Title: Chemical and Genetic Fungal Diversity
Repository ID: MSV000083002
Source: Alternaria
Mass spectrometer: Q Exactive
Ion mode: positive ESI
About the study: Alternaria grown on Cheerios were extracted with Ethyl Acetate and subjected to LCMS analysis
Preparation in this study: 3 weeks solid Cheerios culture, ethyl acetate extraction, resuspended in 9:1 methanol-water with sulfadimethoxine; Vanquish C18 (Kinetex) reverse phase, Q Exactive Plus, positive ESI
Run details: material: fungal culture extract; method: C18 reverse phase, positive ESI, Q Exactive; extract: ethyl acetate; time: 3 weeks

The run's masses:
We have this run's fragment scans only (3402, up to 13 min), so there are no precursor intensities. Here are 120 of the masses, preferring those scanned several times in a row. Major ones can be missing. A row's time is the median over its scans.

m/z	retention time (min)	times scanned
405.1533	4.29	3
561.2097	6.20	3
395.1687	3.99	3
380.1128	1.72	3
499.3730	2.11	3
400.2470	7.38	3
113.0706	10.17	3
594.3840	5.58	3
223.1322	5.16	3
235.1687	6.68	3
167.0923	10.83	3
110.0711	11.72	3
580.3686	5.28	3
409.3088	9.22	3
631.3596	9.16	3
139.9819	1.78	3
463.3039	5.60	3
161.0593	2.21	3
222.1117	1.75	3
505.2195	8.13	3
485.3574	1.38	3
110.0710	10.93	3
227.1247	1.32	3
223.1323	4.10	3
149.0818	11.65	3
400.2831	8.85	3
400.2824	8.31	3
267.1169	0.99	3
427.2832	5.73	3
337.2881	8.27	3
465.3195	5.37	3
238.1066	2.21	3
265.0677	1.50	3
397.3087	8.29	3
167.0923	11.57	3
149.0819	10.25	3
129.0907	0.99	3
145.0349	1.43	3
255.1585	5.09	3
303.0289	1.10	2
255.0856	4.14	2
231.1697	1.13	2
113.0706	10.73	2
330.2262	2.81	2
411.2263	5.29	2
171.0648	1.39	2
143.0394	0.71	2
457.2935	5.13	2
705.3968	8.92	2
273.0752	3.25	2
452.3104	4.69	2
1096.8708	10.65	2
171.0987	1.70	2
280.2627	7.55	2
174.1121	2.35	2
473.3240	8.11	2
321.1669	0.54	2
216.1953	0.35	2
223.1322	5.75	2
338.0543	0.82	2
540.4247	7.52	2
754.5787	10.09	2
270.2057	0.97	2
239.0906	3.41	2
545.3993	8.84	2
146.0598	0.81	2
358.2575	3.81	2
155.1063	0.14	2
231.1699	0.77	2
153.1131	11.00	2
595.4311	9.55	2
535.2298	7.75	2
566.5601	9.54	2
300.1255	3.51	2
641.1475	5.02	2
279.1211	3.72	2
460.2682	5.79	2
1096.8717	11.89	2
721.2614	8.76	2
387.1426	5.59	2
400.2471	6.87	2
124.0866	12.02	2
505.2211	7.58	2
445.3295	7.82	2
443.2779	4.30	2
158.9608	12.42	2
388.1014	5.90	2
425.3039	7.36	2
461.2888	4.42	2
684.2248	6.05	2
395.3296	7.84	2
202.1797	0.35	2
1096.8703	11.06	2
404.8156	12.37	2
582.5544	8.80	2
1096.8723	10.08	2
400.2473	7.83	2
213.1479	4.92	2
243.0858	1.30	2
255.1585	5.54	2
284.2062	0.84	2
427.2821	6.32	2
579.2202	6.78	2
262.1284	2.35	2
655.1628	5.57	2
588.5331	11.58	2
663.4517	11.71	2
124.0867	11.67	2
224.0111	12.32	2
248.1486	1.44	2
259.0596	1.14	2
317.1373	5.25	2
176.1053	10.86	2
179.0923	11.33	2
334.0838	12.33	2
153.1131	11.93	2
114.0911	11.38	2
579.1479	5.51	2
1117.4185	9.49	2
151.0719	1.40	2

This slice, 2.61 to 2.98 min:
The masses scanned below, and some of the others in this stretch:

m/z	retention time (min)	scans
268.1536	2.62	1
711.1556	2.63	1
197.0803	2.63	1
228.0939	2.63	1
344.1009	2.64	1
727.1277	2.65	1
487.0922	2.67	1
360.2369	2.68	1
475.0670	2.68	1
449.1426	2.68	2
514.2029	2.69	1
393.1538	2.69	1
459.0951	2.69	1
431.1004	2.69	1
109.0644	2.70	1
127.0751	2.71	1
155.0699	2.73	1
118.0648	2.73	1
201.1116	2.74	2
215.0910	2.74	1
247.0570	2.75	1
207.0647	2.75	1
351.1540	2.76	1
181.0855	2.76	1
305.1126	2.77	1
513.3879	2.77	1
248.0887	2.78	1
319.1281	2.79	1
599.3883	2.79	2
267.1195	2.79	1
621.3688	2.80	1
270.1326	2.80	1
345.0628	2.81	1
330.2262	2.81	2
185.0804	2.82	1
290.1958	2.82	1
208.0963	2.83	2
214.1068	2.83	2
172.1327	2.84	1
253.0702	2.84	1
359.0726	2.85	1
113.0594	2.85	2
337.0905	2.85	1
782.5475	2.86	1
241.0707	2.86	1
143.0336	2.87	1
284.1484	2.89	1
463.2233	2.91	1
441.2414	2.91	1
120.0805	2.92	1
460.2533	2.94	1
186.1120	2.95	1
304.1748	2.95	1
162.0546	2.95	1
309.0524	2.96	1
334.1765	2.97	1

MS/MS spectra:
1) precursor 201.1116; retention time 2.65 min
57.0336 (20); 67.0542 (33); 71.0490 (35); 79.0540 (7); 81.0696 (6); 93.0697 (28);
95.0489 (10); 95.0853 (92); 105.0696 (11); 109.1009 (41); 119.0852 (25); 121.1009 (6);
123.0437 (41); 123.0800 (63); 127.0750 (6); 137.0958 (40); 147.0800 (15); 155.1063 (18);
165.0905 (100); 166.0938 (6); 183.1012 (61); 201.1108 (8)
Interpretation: The ion is C10H17O4+. (p = 1.00).
Annotated peaks: 57.0336: C3H5O+; 67.0542: C5H7+; 71.0490: C4H7O+; 79.0540: C6H7+; 81.0696: C6H9+; 93.0697: C7H9+; 95.0489: C6H7O+; 95.0853: C7H11+; 105.0696: C8H9+; 109.1009: C8H13+ loss of C2H4O4; 119.0852: C9H11+; 121.1009: C9H13+ loss of CH4O4; 123.0437: C7H7O2+; 123.0800: C8H11O+ loss of C2H6O3; 127.0750: C7H11O2+ loss of C3H6O2; 137.0958: C9H13O+ loss of CH2O2 + H2O; 147.0800: C10H11O+ loss of 3 H2O; 155.1063: C9H15O2+ loss of CH2O2; 165.0905: C10H13O2+ loss of 2 H2O; 183.1012: C10H15O3+ loss of H2O; 201.1108: C10H17O4+ precursor

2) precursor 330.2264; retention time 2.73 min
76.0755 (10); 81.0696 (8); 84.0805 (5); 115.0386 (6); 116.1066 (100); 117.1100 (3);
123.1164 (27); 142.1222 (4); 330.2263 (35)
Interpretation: C17H32NO5+; most likely C17H31NO5 as [M+H]+. No structure assigned. (p = 0.97).
Annotated peaks: 76.0755: C3H10NO+; 81.0696: C6H9+; 84.0805: C5H10N+; 115.0386: C5H7O3+; 116.1066: C6H14NO+; 123.1164: C9H15+; 142.1222: C8H16NO+; 330.2263: C17H32NO5+ precursor
Structure candidates for C17H31NO5 [M+H]+, most likely first: COCCN1C(C)(C)CC(OC(=O)CCCC(=O)O)CC1(C)C (in silico), p=0.09; COCCN1C(C)(C)CC(OC(=O)CCC(=O)OC)CC1(C)C (in silico), p=0.06; something else, p=0.85

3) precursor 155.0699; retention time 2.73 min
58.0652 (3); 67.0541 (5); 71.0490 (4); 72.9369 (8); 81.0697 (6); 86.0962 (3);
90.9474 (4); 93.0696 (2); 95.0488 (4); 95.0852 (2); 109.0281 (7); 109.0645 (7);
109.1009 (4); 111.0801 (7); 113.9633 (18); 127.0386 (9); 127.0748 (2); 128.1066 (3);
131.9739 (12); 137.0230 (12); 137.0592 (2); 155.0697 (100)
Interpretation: Neutral losses: C2H4 to 127.0386, CO2 to 111.0801, CH2O2 to 109.0645, C2H6O to 109.0281. By mass alone: 127.0748 C7H11O2+, 127.0386 C6H7O3+, 111.0801 C7H11O+, 109.0645 C7H9O+, 109.0281 C6H5O2+, 95.0852 C7H11+, 95.0488 C6H7O+, 93.0696 C7H9+, 81.0697 C6H9+, 71.0490 C4H7O+, 67.0541 C5H7+.

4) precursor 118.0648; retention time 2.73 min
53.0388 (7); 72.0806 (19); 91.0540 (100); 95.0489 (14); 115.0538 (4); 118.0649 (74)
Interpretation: The ion is C8H8N+. (p = 1.00).
Annotated peaks: 53.0388: C4H5+ loss of C4H3N; 91.0540: C7H7+ loss of HCN; 118.0649: C8H8N+ precursor

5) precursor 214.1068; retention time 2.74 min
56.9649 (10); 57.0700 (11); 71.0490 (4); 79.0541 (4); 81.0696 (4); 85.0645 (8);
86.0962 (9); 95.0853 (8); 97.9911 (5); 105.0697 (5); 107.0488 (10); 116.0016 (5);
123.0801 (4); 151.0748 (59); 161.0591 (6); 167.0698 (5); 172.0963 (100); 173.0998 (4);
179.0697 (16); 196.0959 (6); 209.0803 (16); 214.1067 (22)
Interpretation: The ion is C10H16NO4+. (p = 1.00).
Annotated peaks: 57.0700: C4H9+; 85.0645: C5H9O+; 86.0962: C5H12N+; 95.0853: C7H11+; 105.0697: C8H9+; 107.0488: C7H7O+; 151.0748: C9H11O2+ loss of CH5NO2; 161.0591: C10H9O2+ loss of 2 H2O + NH3; 167.0698: C9H11O3+ loss of CH5NO; 172.0963: C8H14NO3+ loss of C2H2O; 179.0697: C10H11O3+ loss of H2O + NH3; 196.0959: C10H14NO3+ loss of H2O; 214.1067: C10H16NO4+ precursor

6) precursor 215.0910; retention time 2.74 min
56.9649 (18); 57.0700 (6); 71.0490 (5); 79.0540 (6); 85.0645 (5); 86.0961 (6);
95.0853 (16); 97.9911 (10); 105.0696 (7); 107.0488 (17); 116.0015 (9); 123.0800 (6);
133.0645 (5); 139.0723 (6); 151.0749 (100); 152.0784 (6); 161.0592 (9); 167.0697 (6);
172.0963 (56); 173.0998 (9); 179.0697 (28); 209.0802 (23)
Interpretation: Ion formula probably C10H15O5+. (p = 0.66).
Annotated peaks: 57.0700: C4H9+; 71.0490: C4H7O+; 79.0540: C6H7+; 85.0645: C5H9O+; 95.0853: C7H11+; 105.0696: C8H9+; 107.0488: C7H7O+; 123.0800: C8H11O+ loss of C2H4O4; 133.0645: C9H9O+; 151.0749: C9H11O2+ loss of CH2O2 + H2O; 161.0592: C10H9O2+ loss of 3 H2O; 167.0697: C9H11O3+ loss of CH4O2; 179.0697: C10H11O3+ loss of 2 H2O

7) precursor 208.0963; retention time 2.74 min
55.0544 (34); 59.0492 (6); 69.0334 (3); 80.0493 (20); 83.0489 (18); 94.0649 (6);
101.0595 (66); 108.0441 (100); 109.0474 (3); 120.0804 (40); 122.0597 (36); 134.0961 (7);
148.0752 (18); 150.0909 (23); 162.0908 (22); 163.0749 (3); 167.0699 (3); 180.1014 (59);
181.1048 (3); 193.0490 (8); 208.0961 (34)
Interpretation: The ion is C11H14NO3+. (p = 0.99).
Annotated peaks: 55.0544: C4H7+; 59.0492: C3H7O+; 80.0493: C5H6N+; 83.0489: C5H7O+; 94.0649: C6H8N+; 101.0595: C5H9O2+; 108.0441: C6H6NO+; 120.0804: C8H10N+ loss of C3H4O3; 122.0597: C7H8NO+ loss of C4H6O2; 134.0961: C9H12N+ loss of C2H2O3; 148.0752: C9H10NO+ loss of C2H4O2; 150.0909: C9H12NO+ loss of C2H2O2; 162.0908: C10H12NO+ loss of CH2O2; 180.1014: C10H14NO2+ loss of CO; 208.0961: C11H14NO3+ precursor
Structure candidates, most likely first: 5-[2-formyl-5-(hydroxymethyl)pyrrol-1-yl]pentanoic acid, O=Cc1ccc(CO)n1CCCCC(=O)O as [M+H-H2O]+ (in silico), p=0.06; CC(C)C1C(=O)OCc2ccc(C=O)n21 as [M+H]+, p=0.06; CC(CC(=O)O)Cn1c(C=O)ccc1CO as [M+H-H2O]+ (in silico), p=0.03; something else, p=0.85

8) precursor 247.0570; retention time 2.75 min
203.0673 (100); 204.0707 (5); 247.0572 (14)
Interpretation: Ion formula probably C11H12NaO5+. (p = 0.66).
Annotated peaks: 203.0673: C10H12NaO3+ loss of CO2; 247.0572: C11H12NaO5+ precursor

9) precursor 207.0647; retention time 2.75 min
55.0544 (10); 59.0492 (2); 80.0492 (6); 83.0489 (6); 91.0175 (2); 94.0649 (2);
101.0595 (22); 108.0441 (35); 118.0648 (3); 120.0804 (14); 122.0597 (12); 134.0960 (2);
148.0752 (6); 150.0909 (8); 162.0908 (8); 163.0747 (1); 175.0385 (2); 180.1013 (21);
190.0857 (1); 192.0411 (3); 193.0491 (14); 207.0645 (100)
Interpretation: By mass alone: 101.0595 C5H9O2+, 83.0489 C5H7O+, 59.0492 C3H7O+, 55.0544 C4H7+.

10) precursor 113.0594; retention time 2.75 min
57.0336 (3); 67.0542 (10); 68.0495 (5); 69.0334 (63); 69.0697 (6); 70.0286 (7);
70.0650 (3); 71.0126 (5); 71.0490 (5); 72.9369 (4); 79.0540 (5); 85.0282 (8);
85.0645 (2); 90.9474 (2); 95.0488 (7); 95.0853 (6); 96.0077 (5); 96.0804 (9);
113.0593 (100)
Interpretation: Tentatively (Hydroxyethyl)methacrylate, C=C(C)C(=O)OCCO (C6H10O3, [M+H-H2O]+). (p = 0.64).
Annotated peaks: 57.0336: C3H5O+ loss of C3H4O; 67.0542: C5H7+ loss of CH2O2; 69.0334: C4H5O+ loss of C2H4O; 69.0697: C5H9+ loss of CO2; 71.0126: C3H3O2+ loss of C3H6; 71.0490: C4H7O+ loss of C2H2O; 85.0282: C4H5O2+ loss of C2H4; 95.0488: C6H7O+ loss of H2O; 113.0593: C6H9O2+ precursor
Structure candidates for C6H10O3 [M+H-H2O]+, most likely first: (Hydroxyethyl)methacrylate, C=C(C)C(=O)OCCO, p=0.64; something else, p=0.36

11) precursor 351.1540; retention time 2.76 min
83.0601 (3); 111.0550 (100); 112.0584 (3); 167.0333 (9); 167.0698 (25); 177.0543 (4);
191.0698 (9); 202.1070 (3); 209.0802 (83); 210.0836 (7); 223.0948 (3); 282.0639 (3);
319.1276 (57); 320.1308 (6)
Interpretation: C17H23N2O6+; most likely C17H22N2O6 as [M+H]+. No structure assigned. (p = 0.77).
Annotated peaks: 111.0550: C5H7N2O+; 167.0333: C8H7O4+; 167.0698: C9H11O3+; 177.0543: C10H9O3+; 191.0698: C11H11O3+; 209.0802: C11H13O4+; 319.1276: C16H19N2O5+ loss of CH4O

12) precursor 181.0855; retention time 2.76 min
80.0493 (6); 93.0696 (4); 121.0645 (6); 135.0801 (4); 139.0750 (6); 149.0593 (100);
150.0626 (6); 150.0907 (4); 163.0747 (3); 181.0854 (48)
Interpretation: The ion is C10H13O3+. (p = 1.00).
Annotated peaks: 93.0696: C7H9+ loss of C3H4O3; 121.0645: C8H9O+ loss of C2H4O2; 135.0801: C9H11O+ loss of CH2O2; 139.0750: C8H11O2+ loss of C2H2O; 149.0593: C9H9O2+ loss of CH4O; 181.0854: C10H13O3+ precursor

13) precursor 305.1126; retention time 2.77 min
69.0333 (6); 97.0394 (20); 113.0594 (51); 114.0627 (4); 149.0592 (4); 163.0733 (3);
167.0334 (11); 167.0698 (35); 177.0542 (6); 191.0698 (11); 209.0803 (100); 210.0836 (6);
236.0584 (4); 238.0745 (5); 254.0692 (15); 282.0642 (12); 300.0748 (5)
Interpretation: Candidate ion formulas, none certain: C15H17N2O5+, score 0.32. By mass alone: 113.0594 C6H9O2+, 97.0394 C4H5N2O+, 69.0333 C4H5O+.

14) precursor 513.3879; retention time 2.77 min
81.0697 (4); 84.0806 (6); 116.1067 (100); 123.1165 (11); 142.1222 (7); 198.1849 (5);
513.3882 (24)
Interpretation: The ion is C28H53N2O6+. (p = 0.99).
Annotated peaks: 84.0806: C5H10N+; 116.1067: C6H14NO+; 123.1165: C9H15+; 142.1222: C8H16NO+; 198.1849: C12H24NO+; 513.3882: C28H53N2O6+ precursor

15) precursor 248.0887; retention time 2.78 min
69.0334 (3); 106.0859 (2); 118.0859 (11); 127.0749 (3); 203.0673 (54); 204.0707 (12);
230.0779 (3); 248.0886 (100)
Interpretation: C11H15NNaO4+; most likely C11H15NO4 as [M+Na]+. No structure assigned. (p = 0.86).
Annotated peaks: 69.0334: C4H5O+; 106.0859: C4H12NO2+; 118.0859: C5H12NO2+; 127.0749: C7H11O2+; 203.0673: C10H12NaO3+ loss of CH3NO; 230.0779: C11H13NNaO3+ loss of H2O; 248.0886: C11H15NNaO4+ precursor

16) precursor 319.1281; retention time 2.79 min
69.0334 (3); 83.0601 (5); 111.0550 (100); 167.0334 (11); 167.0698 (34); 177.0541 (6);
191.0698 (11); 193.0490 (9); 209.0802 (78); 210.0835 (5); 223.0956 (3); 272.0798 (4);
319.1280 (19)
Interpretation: Candidate ion formulas, none certain: C16H19N2O5+, score 0.66. If right, neutral C16H18N2O5, [M+H]+. Under C16H19N2O5+: assigned product ions: 209.0802 C11H13O4+, 193.0490 C10H9O4+, 191.0698 C11H11O3+, 177.0541 C10H9O3+, 167.0698 C9H11O3+, 167.0334 C8H7O4+, 111.0550 C5H7N2O+, 83.0601 C4H7N2+.

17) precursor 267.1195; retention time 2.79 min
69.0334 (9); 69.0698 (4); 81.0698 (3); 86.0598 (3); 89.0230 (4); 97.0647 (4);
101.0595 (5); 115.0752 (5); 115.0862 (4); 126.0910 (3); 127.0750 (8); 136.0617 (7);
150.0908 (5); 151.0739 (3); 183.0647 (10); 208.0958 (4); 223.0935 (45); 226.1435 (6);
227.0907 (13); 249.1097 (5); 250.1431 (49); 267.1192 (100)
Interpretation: Ion formula probably C12H20NaO5+. This spectrum alone may not be enough to confirm it.

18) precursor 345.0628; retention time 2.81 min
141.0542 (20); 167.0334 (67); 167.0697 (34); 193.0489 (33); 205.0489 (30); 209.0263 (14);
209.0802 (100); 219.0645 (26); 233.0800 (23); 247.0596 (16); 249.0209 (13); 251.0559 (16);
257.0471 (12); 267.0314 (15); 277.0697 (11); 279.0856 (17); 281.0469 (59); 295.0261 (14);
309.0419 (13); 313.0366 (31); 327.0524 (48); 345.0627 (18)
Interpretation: C14H17O8S+; most likely C14H16O8S as [M+H]+. No structure assigned. (p = 0.95).
Annotated peaks: 141.0542: C7H9O3+; 167.0334: C8H7O4+; 167.0697: C9H11O3+; 193.0489: C10H9O4+; 205.0489: C11H9O4+; 209.0263: C10H9O3S+; 209.0802: C11H13O4+; 219.0645: C12H11O4+; 233.0800: C13H13O4+; 247.0596: C13H11O5+; 249.0209: C12H9O4S+; 257.0471: C11H13O5S+ loss of C3H4O3; 267.0314: C12H11O5S+ loss of C2H6O3; 277.0697: C14H13O6+; 279.0856: C14H15O6+ loss of H2O2S; 281.0469: C13H13O5S+ loss of CH2O2 + H2O; 295.0261: C13H11O6S+; 309.0419: C14H13O6S+ loss of 2 H2O; 313.0366: C13H13O7S+ loss of CH4O; 327.0524: C14H15O7S+ loss of H2O; 345.0627: C14H17O8S+ precursor

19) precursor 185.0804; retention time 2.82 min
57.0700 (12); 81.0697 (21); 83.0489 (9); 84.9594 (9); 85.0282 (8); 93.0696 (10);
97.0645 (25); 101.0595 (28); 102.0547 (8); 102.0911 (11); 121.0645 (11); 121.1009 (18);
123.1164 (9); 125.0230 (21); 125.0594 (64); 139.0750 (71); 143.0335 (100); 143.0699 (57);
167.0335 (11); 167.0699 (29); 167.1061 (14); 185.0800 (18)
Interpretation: C9H13O4+; most likely C9H12O4 as [M+H]+. No structure assigned. (p = 0.88).
Annotated peaks: 57.0700: C4H9+; 81.0697: C6H9+; 83.0489: C5H7O+; 85.0282: C4H5O2+; 93.0696: C7H9+ loss of C2H4O4; 97.0645: C6H9O+ loss of C3H4O3; 101.0595: C5H9O2+ loss of C4H4O2; 121.0645: C8H9O+ loss of CH2O2 + H2O; 125.0230: C6H5O3+ loss of C3H8O; 125.0594: C7H9O2+ loss of C2H4O2; 139.0750: C8H11O2+ loss of CH2O2; 143.0335: C6H7O4+ loss of C3H6; 143.0699: C7H11O3+ loss of C2H2O; 167.0699: C9H11O3+ loss of H2O; 185.0800: C9H13O4+ precursor

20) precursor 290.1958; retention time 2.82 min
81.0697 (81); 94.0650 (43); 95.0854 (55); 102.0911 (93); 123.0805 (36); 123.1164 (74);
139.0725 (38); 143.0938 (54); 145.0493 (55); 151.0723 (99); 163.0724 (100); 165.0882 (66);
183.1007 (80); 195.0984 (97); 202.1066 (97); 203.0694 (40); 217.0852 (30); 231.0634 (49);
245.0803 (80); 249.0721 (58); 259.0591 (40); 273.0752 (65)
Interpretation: Ion formula probably C14H28NO5+. Another ion of the same compound would help confirm this. Some main peaks are unassigned, so the spectrum may be mixed.

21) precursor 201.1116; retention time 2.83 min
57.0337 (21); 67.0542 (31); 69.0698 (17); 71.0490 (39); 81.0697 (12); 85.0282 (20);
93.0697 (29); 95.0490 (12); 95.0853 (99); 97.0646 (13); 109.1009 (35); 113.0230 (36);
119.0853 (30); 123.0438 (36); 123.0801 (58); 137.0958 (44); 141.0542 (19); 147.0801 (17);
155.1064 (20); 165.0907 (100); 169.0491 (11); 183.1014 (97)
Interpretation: The ion is C10H17O4+. (p = 0.99).
Annotated peaks: 57.0337: C3H5O+; 67.0542: C5H7+; 69.0698: C5H9+; 71.0490: C4H7O+; 81.0697: C6H9+; 85.0282: C4H5O2+; 93.0697: C7H9+; 95.0490: C6H7O+; 95.0853: C7H11+; 97.0646: C6H9O+; 109.1009: C8H13+ loss of C2H4O4; 113.0230: C5H5O3+ loss of C5H12O; 119.0853: C9H11+; 123.0438: C7H7O2+; 123.0801: C8H11O+ loss of C2H6O3; 137.0958: C9H13O+ loss of CH2O2 + H2O; 141.0542: C7H9O3+ loss of C3H8O; 147.0801: C10H11O+ loss of 3 H2O; 155.1064: C9H15O2+ loss of CH2O2; 165.0907: C10H13O2+ loss of 2 H2O; 183.1014: C10H15O3+ loss of H2O

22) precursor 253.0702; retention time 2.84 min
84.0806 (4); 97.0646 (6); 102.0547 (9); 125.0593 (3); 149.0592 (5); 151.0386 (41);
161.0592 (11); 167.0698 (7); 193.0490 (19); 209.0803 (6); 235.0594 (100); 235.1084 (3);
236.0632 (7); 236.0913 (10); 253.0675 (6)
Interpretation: C12H13O6+; most likely C12H12O6 as [M+H]+. No structure assigned. (p = 0.96).
Annotated peaks: 97.0646: C6H9O+; 149.0592: C9H9O2+; 151.0386: C8H7O3+; 161.0592: C10H9O2+ loss of C2H4O4; 167.0698: C9H11O3+ loss of C3H2O3; 193.0490: C10H9O4+ loss of C2H4O2; 209.0803: C11H13O4+ loss of CO2; 235.0594: C12H11O5+ loss of H2O; 253.0675: C12H13O6+ precursor
Structure candidates for C12H12O6 [M+H]+, most likely first: Cc1cc(O)cc2c1C(=O)CC(O)(CC(=O)O)O2 (in silico), p=0.10; 5-(2,4-dihydroxy-6-methylphenyl)-3,5-dioxopentanoic acid, Cc1cc(O)cc(O)c1C(=O)CC(=O)CC(=O)O, p=0.06; CC1(O)CC(=O)c2c(CC(=O)O)cc(O)cc2O1 (in silico), p=0.06; something else, p=0.78

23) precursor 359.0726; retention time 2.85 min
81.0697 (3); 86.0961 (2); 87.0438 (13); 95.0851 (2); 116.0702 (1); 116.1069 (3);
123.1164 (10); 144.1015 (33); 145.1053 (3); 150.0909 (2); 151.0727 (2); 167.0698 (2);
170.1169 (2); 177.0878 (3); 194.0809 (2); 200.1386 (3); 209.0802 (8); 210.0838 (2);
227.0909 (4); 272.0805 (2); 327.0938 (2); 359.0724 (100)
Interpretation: By mass alone: 150.0909 C9H12NO+, 144.1015 C7H14NO2+, 123.1164 C9H15+, 116.1069 C6H14NO+, 87.0438 C4H7O2+, 86.0961 C5H12N+, 81.0697 C6H9+.

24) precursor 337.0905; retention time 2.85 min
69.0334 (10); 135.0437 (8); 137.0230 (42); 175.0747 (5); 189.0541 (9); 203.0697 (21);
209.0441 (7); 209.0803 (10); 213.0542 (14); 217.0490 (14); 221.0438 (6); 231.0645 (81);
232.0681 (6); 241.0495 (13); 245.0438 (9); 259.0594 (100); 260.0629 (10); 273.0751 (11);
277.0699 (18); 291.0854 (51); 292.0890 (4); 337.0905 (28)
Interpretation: The ion is C16H17O8+. (p = 1.00).
Annotated peaks: 69.0334: C4H5O+; 135.0437: C8H7O2+; 137.0230: C7H5O3+; 175.0747: C11H11O2+; 189.0541: C11H9O3+; 203.0697: C12H11O3+; 209.0441: C10H9O5+; 209.0803: C11H13O4+; 213.0542: C13H9O3+; 217.0490: C12H9O4+; 221.0438: C11H9O5+; 231.0645: C13H11O4+; 241.0495: C14H9O4+; 245.0438: C13H9O5+ loss of C3H8O3; 259.0594: C14H11O5+ loss of C2H6O3; 273.0751: C15H13O5+ loss of CH2O2 + H2O; 277.0699: C14H13O6+ loss of C2H4O2; 291.0854: C15H15O6+ loss of CH2O2; 337.0905: C16H17O8+ precursor

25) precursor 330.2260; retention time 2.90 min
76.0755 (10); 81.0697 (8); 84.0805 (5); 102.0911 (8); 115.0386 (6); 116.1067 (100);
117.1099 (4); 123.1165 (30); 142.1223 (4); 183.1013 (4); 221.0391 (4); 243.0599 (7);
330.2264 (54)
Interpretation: C17H32NO5+; most likely C17H31NO5 as [M+H]+. No structure assigned. (p = 0.94).
Annotated peaks: 76.0755: C3H10NO+; 81.0697: C6H9+; 84.0805: C5H10N+; 102.0911: C5H12NO+; 115.0386: C5H7O3+; 116.1067: C6H14NO+; 123.1165: C9H15+; 142.1223: C8H16NO+; 330.2264: C17H32NO5+ precursor
Structure candidates for C17H31NO5 [M+H]+, most likely first: COCCN1C(C)(C)CC(OC(=O)CCCC(=O)O)CC1(C)C (in silico), p=0.09; COCCN1C(C)(C)CC(OC(=O)CCC(=O)OC)CC1(C)C (in silico), p=0.06; something else, p=0.85

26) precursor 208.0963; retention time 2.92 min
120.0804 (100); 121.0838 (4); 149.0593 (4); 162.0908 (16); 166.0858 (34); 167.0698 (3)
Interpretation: [M+H]+, C11H13NO3, CC(=O)NC(Cc1ccccc1)C(=O)O, N-acetylphenylalanine [level 2] Isomers are not excluded.
Annotated peaks: 120.0804: C8H10N+ phenylalanine immonium; 149.0593: C9H9O2+ loss of C2H5NO; 162.0908: C10H12NO+ loss of CH2O2; 166.0858: C9H12NO2+ loss of C2H2O

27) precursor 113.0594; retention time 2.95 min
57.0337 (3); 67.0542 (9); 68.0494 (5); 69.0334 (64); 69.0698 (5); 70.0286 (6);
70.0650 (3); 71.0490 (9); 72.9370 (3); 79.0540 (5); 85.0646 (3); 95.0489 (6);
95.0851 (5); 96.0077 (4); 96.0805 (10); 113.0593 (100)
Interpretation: The ion is C6H9O2+. May be an in-source fragment. (p = 1.00).
Annotated peaks: 57.0337: C3H5O+ loss of C3H4O; 67.0542: C5H7+ loss of CH2O2; 69.0334: C4H5O+ loss of C2H4O; 69.0698: C5H9+ loss of CO2; 71.0490: C4H7O+ loss of C2H2O; 85.0646: C5H9O+ loss of CO; 95.0489: C6H7O+ loss of H2O; 113.0593: C6H9O2+ precursor

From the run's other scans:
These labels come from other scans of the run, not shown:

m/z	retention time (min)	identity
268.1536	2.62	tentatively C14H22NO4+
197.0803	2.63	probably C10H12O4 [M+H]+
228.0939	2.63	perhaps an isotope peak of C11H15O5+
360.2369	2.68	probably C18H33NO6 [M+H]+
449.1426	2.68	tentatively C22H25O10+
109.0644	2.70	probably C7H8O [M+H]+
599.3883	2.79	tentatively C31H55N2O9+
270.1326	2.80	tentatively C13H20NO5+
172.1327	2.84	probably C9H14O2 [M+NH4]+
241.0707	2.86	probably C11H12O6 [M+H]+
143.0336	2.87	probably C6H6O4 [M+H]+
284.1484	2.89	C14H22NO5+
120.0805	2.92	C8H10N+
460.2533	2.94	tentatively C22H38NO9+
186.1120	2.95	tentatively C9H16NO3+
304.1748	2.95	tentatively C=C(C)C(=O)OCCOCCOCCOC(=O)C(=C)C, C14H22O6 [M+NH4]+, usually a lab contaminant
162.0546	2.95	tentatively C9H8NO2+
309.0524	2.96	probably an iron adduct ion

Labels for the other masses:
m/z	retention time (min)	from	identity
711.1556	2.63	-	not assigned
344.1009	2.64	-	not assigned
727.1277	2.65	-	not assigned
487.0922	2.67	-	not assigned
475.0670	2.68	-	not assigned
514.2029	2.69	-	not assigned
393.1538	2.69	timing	probably [2M+H]+ of the molecule that gives 197.0803 (C10H12O4)
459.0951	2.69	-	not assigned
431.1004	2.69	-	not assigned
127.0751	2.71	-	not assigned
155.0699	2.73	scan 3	not assigned
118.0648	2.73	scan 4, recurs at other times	C8H8N+ (perhaps background, or a peak's tail)
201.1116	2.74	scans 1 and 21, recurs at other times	C10H17O4+ (perhaps background, or a peak's tail)
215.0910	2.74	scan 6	tentatively C10H15O5+
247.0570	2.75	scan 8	tentatively C11H12NaO5+
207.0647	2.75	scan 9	not assigned
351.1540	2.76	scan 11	probably C17H22N2O6 [M+H]+
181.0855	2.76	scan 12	C10H13O3+
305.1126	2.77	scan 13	not assigned
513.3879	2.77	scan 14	C28H53N2O6+
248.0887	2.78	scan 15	probably C11H15NO4 [M+Na]+
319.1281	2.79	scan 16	not assigned
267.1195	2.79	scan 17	tentatively C12H20NaO5+
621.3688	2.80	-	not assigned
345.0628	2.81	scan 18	probably C14H16O8S [M+H]+
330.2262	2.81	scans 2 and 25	probably C17H31NO5 [M+H]+
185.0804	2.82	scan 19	probably C9H12O4 [M+H]+
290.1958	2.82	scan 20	tentatively C14H28NO5+ (the spectrum may be mixed)
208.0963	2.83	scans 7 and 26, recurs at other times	putatively N-acetylphenylalanine, C11H13NO3 [M+H]+ (perhaps background, or a peak's tail)
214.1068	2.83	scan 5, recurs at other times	C10H16NO4+ (perhaps background, or a peak's tail)
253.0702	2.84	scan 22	probably C12H12O6 [M+H]+
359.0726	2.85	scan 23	not assigned
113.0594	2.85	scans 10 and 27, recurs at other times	tentatively (Hydroxyethyl)methacrylate, C6H10O3 [M+H-H2O]+, usually a lab contaminant (perhaps background, or a peak's tail)
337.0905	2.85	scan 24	C16H17O8+
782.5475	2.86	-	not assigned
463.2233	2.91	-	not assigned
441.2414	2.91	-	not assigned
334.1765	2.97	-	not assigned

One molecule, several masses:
- At 2.63 min, 2 masses probably come from one molecule, C10H12O4: 197.0803 [M+H]+ and 393.1538 [2M+H]+.